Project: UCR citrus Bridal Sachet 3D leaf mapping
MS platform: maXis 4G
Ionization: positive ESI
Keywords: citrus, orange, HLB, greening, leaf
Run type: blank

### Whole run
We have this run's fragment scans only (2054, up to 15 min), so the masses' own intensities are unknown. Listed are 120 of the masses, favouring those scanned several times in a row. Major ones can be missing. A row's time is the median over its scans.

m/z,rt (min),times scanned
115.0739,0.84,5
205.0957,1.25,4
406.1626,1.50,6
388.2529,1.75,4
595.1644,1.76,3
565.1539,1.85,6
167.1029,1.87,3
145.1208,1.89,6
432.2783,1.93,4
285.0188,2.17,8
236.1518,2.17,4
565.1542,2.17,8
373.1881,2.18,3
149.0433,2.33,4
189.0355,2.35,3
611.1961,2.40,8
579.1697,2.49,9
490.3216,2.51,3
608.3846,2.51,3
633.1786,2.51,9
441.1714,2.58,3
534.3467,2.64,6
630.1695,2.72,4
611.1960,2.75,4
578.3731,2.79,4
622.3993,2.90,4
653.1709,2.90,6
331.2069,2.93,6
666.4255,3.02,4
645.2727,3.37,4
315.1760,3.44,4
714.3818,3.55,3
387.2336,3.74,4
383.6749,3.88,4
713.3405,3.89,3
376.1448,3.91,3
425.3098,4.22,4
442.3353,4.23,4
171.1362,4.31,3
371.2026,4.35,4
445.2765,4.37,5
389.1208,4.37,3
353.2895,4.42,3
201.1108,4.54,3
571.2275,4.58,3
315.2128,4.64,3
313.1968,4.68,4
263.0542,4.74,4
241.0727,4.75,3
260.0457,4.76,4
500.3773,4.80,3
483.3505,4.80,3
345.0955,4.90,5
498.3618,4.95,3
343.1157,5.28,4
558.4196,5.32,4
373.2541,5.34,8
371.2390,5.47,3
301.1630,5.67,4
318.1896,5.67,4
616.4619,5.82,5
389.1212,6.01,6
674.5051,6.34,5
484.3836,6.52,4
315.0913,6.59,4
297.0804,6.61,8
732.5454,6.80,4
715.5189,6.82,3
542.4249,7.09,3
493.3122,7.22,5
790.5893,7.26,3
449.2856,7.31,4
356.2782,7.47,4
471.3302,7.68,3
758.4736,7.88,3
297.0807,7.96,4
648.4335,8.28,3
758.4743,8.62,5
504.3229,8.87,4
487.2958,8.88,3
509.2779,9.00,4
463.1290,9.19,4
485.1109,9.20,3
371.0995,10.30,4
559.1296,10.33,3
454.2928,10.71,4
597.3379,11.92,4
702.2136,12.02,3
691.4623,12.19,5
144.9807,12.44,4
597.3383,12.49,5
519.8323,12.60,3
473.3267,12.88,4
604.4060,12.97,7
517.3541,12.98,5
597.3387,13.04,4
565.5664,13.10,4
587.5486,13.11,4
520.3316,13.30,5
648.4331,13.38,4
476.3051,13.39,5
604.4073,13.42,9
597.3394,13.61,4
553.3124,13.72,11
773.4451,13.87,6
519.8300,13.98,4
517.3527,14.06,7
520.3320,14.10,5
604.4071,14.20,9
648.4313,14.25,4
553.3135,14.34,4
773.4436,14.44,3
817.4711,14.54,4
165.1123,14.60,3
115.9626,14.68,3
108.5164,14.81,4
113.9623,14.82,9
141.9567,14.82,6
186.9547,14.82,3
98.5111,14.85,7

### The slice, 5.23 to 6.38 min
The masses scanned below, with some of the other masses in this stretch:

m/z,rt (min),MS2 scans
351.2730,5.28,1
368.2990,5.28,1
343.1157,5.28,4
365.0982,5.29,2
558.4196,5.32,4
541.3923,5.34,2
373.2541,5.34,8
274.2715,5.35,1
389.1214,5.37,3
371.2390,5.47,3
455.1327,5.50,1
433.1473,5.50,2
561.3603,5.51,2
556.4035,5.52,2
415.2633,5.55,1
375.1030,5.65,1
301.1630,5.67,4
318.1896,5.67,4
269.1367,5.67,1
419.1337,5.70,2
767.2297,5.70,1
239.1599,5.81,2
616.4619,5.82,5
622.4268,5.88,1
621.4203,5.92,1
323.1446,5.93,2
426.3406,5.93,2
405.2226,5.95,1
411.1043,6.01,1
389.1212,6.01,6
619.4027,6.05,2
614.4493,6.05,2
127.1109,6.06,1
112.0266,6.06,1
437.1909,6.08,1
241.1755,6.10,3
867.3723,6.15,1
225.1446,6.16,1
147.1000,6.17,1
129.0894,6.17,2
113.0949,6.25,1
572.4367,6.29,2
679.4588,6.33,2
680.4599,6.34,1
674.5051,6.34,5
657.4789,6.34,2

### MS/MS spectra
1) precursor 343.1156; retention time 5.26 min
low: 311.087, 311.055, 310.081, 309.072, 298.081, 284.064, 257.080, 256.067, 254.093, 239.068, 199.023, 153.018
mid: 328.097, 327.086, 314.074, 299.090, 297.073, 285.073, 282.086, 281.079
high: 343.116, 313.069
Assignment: [M+H]+, C19H18O6, COc1ccc(-c2cc(=O)c3c(OC)c(OC)c(OC)cc3o2)cc1, Scutellarein tetramethyl ether [level 2]. Compound class: Phenylpropanoids and polyketides > Flavonoids.

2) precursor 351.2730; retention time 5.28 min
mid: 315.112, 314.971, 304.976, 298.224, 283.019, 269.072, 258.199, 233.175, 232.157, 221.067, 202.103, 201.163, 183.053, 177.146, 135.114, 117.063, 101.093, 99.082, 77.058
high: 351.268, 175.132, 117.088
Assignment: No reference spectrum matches. No formula scored well. Low-mass fragments fit 99.082 C6H11O+, 77.058 C3H9O2+.

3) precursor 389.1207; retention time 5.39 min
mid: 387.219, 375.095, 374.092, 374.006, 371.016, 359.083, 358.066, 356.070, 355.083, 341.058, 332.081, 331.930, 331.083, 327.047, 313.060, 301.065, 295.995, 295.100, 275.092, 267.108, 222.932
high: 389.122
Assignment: The ion is C20H21O8+. This scan alone may not settle the call.

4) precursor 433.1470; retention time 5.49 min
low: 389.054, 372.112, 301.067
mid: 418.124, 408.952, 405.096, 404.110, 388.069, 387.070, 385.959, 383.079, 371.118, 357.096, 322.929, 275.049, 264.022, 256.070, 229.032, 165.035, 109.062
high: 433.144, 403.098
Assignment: Ion C22H25O9+, likely [M+H]+ of C22H24O9; structure open. Class: Flavonoids.

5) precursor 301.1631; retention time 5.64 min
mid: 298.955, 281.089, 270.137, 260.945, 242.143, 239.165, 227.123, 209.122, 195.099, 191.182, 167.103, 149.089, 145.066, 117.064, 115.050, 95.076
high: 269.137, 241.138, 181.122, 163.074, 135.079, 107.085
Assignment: Best ion formula, uncertain: C15H25O6+. Another ion of the same compound would help confirm this.

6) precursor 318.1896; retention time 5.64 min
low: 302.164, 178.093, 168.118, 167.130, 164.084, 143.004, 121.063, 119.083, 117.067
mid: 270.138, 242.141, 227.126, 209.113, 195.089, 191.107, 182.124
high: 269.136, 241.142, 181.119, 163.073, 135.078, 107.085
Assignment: Ion C15H28NO6+, likely [M+NH4]+ of C15H24O6; structure open. This scan alone may not settle the call.

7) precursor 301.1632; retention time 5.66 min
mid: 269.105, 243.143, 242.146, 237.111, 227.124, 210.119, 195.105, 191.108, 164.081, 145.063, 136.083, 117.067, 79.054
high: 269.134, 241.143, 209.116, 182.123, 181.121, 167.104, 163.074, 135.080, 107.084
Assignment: Elutes with scan 6, and the two masses fit one molecule, C15H24O6, as [M+NH4]+ there and [M+H]+ here. The ion is then C15H25O6+.

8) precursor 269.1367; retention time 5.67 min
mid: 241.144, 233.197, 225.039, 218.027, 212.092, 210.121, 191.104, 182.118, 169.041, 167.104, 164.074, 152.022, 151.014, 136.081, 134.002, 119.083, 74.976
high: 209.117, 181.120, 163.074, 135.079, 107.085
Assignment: Peaks explained: 135.079 C9H11O+, 107.085 C8H11+. The ion is C14H21O5+.

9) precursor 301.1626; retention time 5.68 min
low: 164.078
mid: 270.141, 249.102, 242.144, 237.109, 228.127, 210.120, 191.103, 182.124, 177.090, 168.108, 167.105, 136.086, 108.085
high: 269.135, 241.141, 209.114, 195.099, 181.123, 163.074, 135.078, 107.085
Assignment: Comes out with scan 6, and the two masses fit one molecule, C15H24O6, as [M+NH4]+ there and [M+H]+ here. So this ion is probably C15H25O6+.

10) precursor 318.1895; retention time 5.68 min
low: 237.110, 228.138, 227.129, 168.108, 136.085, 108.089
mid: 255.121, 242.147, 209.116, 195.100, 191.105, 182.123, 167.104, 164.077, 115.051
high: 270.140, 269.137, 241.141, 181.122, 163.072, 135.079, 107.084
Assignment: Fragment formulas: 269.137 C14H21O5+, 241.141 C13H21O4+, 181.122 C11H17O2+, 135.079 C9H11O+. Ion C15H28NO6+, likely [M+NH4]+ of C15H24O6; structure open.

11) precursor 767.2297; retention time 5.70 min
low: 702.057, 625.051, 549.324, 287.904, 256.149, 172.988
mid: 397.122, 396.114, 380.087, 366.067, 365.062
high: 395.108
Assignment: The ion is C40H40NaO14+. Class: Flavonoids.

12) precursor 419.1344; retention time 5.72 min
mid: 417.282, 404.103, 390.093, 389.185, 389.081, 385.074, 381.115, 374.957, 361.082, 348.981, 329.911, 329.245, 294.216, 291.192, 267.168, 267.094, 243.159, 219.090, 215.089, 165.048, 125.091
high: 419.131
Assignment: The ion is C21H23O9+. This scan alone may not settle the call.

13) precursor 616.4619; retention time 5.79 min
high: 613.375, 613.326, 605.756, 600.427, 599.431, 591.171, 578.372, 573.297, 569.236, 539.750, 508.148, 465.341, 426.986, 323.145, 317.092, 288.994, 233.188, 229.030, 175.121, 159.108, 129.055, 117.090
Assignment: Best ion formula, uncertain: C30H66NO11+. This scan alone may not settle the call.

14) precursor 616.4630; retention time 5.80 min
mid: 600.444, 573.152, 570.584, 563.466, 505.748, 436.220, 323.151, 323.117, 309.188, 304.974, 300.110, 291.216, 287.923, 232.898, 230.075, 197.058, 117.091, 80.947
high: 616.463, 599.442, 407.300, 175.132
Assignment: Best ion formula, uncertain: C30H66NO11+. This scan alone may not settle the call.

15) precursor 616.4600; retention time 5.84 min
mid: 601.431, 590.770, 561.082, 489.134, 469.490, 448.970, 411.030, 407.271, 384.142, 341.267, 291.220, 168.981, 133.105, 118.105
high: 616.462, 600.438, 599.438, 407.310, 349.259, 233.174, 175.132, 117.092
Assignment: Best ion formula, uncertain: C30H66NO11+. This scan alone may not settle the call.

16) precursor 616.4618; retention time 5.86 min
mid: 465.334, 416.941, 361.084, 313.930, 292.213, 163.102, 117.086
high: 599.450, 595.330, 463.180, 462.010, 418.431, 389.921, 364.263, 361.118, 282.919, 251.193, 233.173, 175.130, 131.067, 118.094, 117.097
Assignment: Best ion formula, uncertain: C30H66NO11+. This scan alone may not settle the call. Some main peaks are unassigned, so the spectrum may be mixed.

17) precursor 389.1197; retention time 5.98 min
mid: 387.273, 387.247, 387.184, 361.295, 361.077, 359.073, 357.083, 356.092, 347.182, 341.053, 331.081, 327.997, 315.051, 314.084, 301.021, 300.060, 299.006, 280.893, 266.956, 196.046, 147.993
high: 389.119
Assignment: The ion is C20H21O8+. This scan alone may not settle the call.

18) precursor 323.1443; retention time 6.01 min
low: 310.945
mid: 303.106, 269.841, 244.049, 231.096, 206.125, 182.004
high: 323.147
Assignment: Best ion formula, uncertain: C15H24NaO6+. Another ion of the same compound would help confirm this.

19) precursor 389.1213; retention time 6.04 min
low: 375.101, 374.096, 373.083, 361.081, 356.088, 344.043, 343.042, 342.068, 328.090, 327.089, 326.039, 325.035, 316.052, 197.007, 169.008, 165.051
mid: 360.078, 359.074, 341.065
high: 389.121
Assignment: Ion C20H21O8+, likely [M+H]+ of C20H20O8; structure open. Class: Flavonoids. This scan alone may not settle the call.
Candidates for C20H20O8 [M+H]+, with the chance of each: 5-Demethylnobiletin, COc1ccc(-c2cc(=O)c3c(O)c(OC)c(OC)c(OC)c3o2)cc1OC 0.10; UNII-8YB4C23QVN, COc1ccc(-c2cc(=O)c3c(OC)c(OC)c(O)c(OC)c3o2)cc1OC 0.05; something else 0.85

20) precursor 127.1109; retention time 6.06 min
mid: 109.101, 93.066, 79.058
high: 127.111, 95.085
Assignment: Assigned product ions: 109.101 C8H13+, 95.085 C7H11+. Ion C8H15O+, likely [M+H]+ of C8H14O; structure open.
Candidates for C8H14O [M+H]+, with the chance of each: 1-methoxy-3-methylidenecyclohexane, C=C1CCCC(OC)C1 0.10; 4-methoxy-1-methylcyclohexene, COC1CC=C(C)CC1 0.05; 4-methoxy-1,2-dimethylcyclopentene, COC1CC(C)=C(C)C1 0.05; 5-methoxy-1-methylcyclohexene, COC1CCC=C(C)C1 0.04; something else 0.76

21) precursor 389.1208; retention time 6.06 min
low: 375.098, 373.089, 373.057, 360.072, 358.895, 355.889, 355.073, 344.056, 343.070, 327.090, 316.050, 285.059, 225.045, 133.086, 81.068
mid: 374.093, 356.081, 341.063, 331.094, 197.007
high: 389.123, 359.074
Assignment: Peaks explained: 373.089 C19H17O8+, 359.074 C18H15O8+, 341.063 C18H13O7+, 197.007 C8H5O6+. Ion C20H21O8+, likely [M+H]+ of C20H20O8; structure open. Class: Flavonoids.
Candidates for C20H20O8 [M+H]+, with the chance of each: 5-Demethylnobiletin, COc1ccc(-c2cc(=O)c3c(O)c(OC)c(OC)c(OC)c3o2)cc1OC 0.11; UNII-8YB4C23QVN, COc1ccc(-c2cc(=O)c3c(OC)c(OC)c(O)c(OC)c3o2)cc1OC 0.03; something else 0.86

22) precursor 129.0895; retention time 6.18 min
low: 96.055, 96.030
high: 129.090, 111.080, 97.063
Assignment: Best ion formula, uncertain: C7H13O2+. This scan alone may not settle the call.
Candidates for C7H12O2 [M+H]+, with the chance of each: Methyl (Z)-3-hexenoate, CCC=CCC(=O)OC 0.19; 4-Methoxycyclohexanone, COC1CCC(=O)CC1 0.04; 2-methoxycyclohexanone, COC1CCCCC1=O 0.03; 5-methoxy-4-methylpent-4-en-2-one, COC=C(C)CC(C)=O 0.03; something else 0.71

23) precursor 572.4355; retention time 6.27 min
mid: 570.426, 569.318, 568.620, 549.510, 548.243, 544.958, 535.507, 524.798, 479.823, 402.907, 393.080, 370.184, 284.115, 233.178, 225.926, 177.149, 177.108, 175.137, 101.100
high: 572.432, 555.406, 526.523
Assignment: Best ion formula, uncertain: C28H62NO10+. This spectrum alone may not be enough to confirm it. Some main peaks are unassigned, so the spectrum may be mixed.

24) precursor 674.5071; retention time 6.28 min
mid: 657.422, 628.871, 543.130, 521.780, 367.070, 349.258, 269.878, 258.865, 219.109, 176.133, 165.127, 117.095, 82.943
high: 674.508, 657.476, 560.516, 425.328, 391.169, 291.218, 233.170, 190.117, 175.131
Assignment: Best ion formula, uncertain: C33H72NO12+. Another ion of the same compound would help confirm this. Some main peaks are unassigned, so the spectrum may be mixed.

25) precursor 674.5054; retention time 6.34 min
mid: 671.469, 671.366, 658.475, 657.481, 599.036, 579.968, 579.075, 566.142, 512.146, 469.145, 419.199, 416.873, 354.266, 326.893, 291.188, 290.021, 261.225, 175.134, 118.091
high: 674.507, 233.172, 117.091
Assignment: The ion is C33H72NO12+. Another ion of the same compound would help confirm this.

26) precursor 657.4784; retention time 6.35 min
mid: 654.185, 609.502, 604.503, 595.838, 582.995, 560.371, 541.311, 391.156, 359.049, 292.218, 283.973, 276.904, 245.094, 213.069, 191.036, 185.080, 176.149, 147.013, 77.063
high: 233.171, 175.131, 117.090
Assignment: Assigned ions: 185.080 C9H13O4+, 175.131 C9H19O3+, 117.090 C6H13O2+. [M+H]+ of C33H68O12, probably PPG (11), CC(O)COC(C)COC(C)COC(C)COC(C)COC(C)COC(C)COC(C)COC(C)COC(C)COC(C)CO.

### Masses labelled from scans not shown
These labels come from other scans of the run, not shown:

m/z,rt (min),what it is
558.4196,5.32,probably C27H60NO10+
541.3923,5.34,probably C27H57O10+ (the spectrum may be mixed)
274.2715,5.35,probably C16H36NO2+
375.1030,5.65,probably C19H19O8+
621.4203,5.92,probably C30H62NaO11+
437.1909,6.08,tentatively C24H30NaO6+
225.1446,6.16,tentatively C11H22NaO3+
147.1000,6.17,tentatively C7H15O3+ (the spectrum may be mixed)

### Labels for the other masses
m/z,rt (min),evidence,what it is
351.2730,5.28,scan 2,unknown
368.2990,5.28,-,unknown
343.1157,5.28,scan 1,"putatively Scutellarein tetramethyl ether, C19H18O6 [M+H]+"
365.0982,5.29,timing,probably [M+Na]+ of the molecule that gives 343.1157 (putatively Scutellarein tetramethyl ether)
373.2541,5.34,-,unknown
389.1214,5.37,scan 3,probably C20H21O8+
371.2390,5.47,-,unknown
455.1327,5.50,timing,probably [M+Na]+ of the molecule that gives 433.1473 (C22H24O9)
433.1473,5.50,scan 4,probably C22H24O9 [M+H]+
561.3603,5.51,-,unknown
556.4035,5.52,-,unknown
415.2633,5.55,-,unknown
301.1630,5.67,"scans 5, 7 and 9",probably C15H24O6 [M+H]+
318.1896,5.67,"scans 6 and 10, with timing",probably [M+NH4]+ of the molecule that gives 301.1630 (C15H24O6)
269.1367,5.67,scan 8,C14H21O5+
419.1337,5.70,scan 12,probably C21H23O9+
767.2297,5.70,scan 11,C40H40NaO14+
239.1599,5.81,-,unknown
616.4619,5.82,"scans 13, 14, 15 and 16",tentatively C30H66NO11+
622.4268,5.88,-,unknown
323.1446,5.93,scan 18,tentatively C15H24NaO6+
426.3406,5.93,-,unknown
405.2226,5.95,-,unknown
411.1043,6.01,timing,probably [M+Na]+ of the molecule that gives 389.1212 (C20H20O8)
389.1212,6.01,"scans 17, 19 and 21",probably C20H20O8 [M+H]+
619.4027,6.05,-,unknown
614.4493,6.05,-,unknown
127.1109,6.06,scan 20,probably C8H14O [M+H]+
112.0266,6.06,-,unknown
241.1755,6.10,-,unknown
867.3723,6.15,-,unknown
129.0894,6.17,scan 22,tentatively C7H13O2+
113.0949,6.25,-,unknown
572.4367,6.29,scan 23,tentatively C28H62NO10+ (the spectrum may be mixed)
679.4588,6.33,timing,"probably [M+Na]+ of the molecule that gives 657.4789 (likely PPG (11)), usually a lab contaminant"
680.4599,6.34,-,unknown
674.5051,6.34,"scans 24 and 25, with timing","probably [M+NH4]+ of the molecule that gives 657.4789 (likely PPG (11)), usually a lab contaminant"
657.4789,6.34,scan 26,"likely PPG (11), C33H68O12 [M+H]+, usually a lab contaminant"

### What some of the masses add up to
- At 5.28 min, 2 masses probably come from one molecule, putatively Scutellarein tetramethyl ether (C19H18O6): 343.1157 [M+H]+ and 365.0982 [M+Na]+.
- At 5.50 min, 2 masses probably come from one molecule, C22H24O9: 433.1473 [M+H]+ and 455.1327 [M+Na]+.
- At 5.67 min, 2 masses probably come from one molecule, C15H24O6: 301.1630 [M+H]+ and 318.1896 [M+NH4]+.
- At 6.01 min, 2 masses probably come from one molecule, C20H20O8: 389.1212 [M+H]+ and 411.1043 [M+Na]+.
- At 6.34 min, 3 masses probably come from one molecule, likely PPG (11) (C33H68O12), usually a lab contaminant: 657.4789 [M+H]+, 679.4588 [M+Na]+ and 674.5051 [M+NH4]+.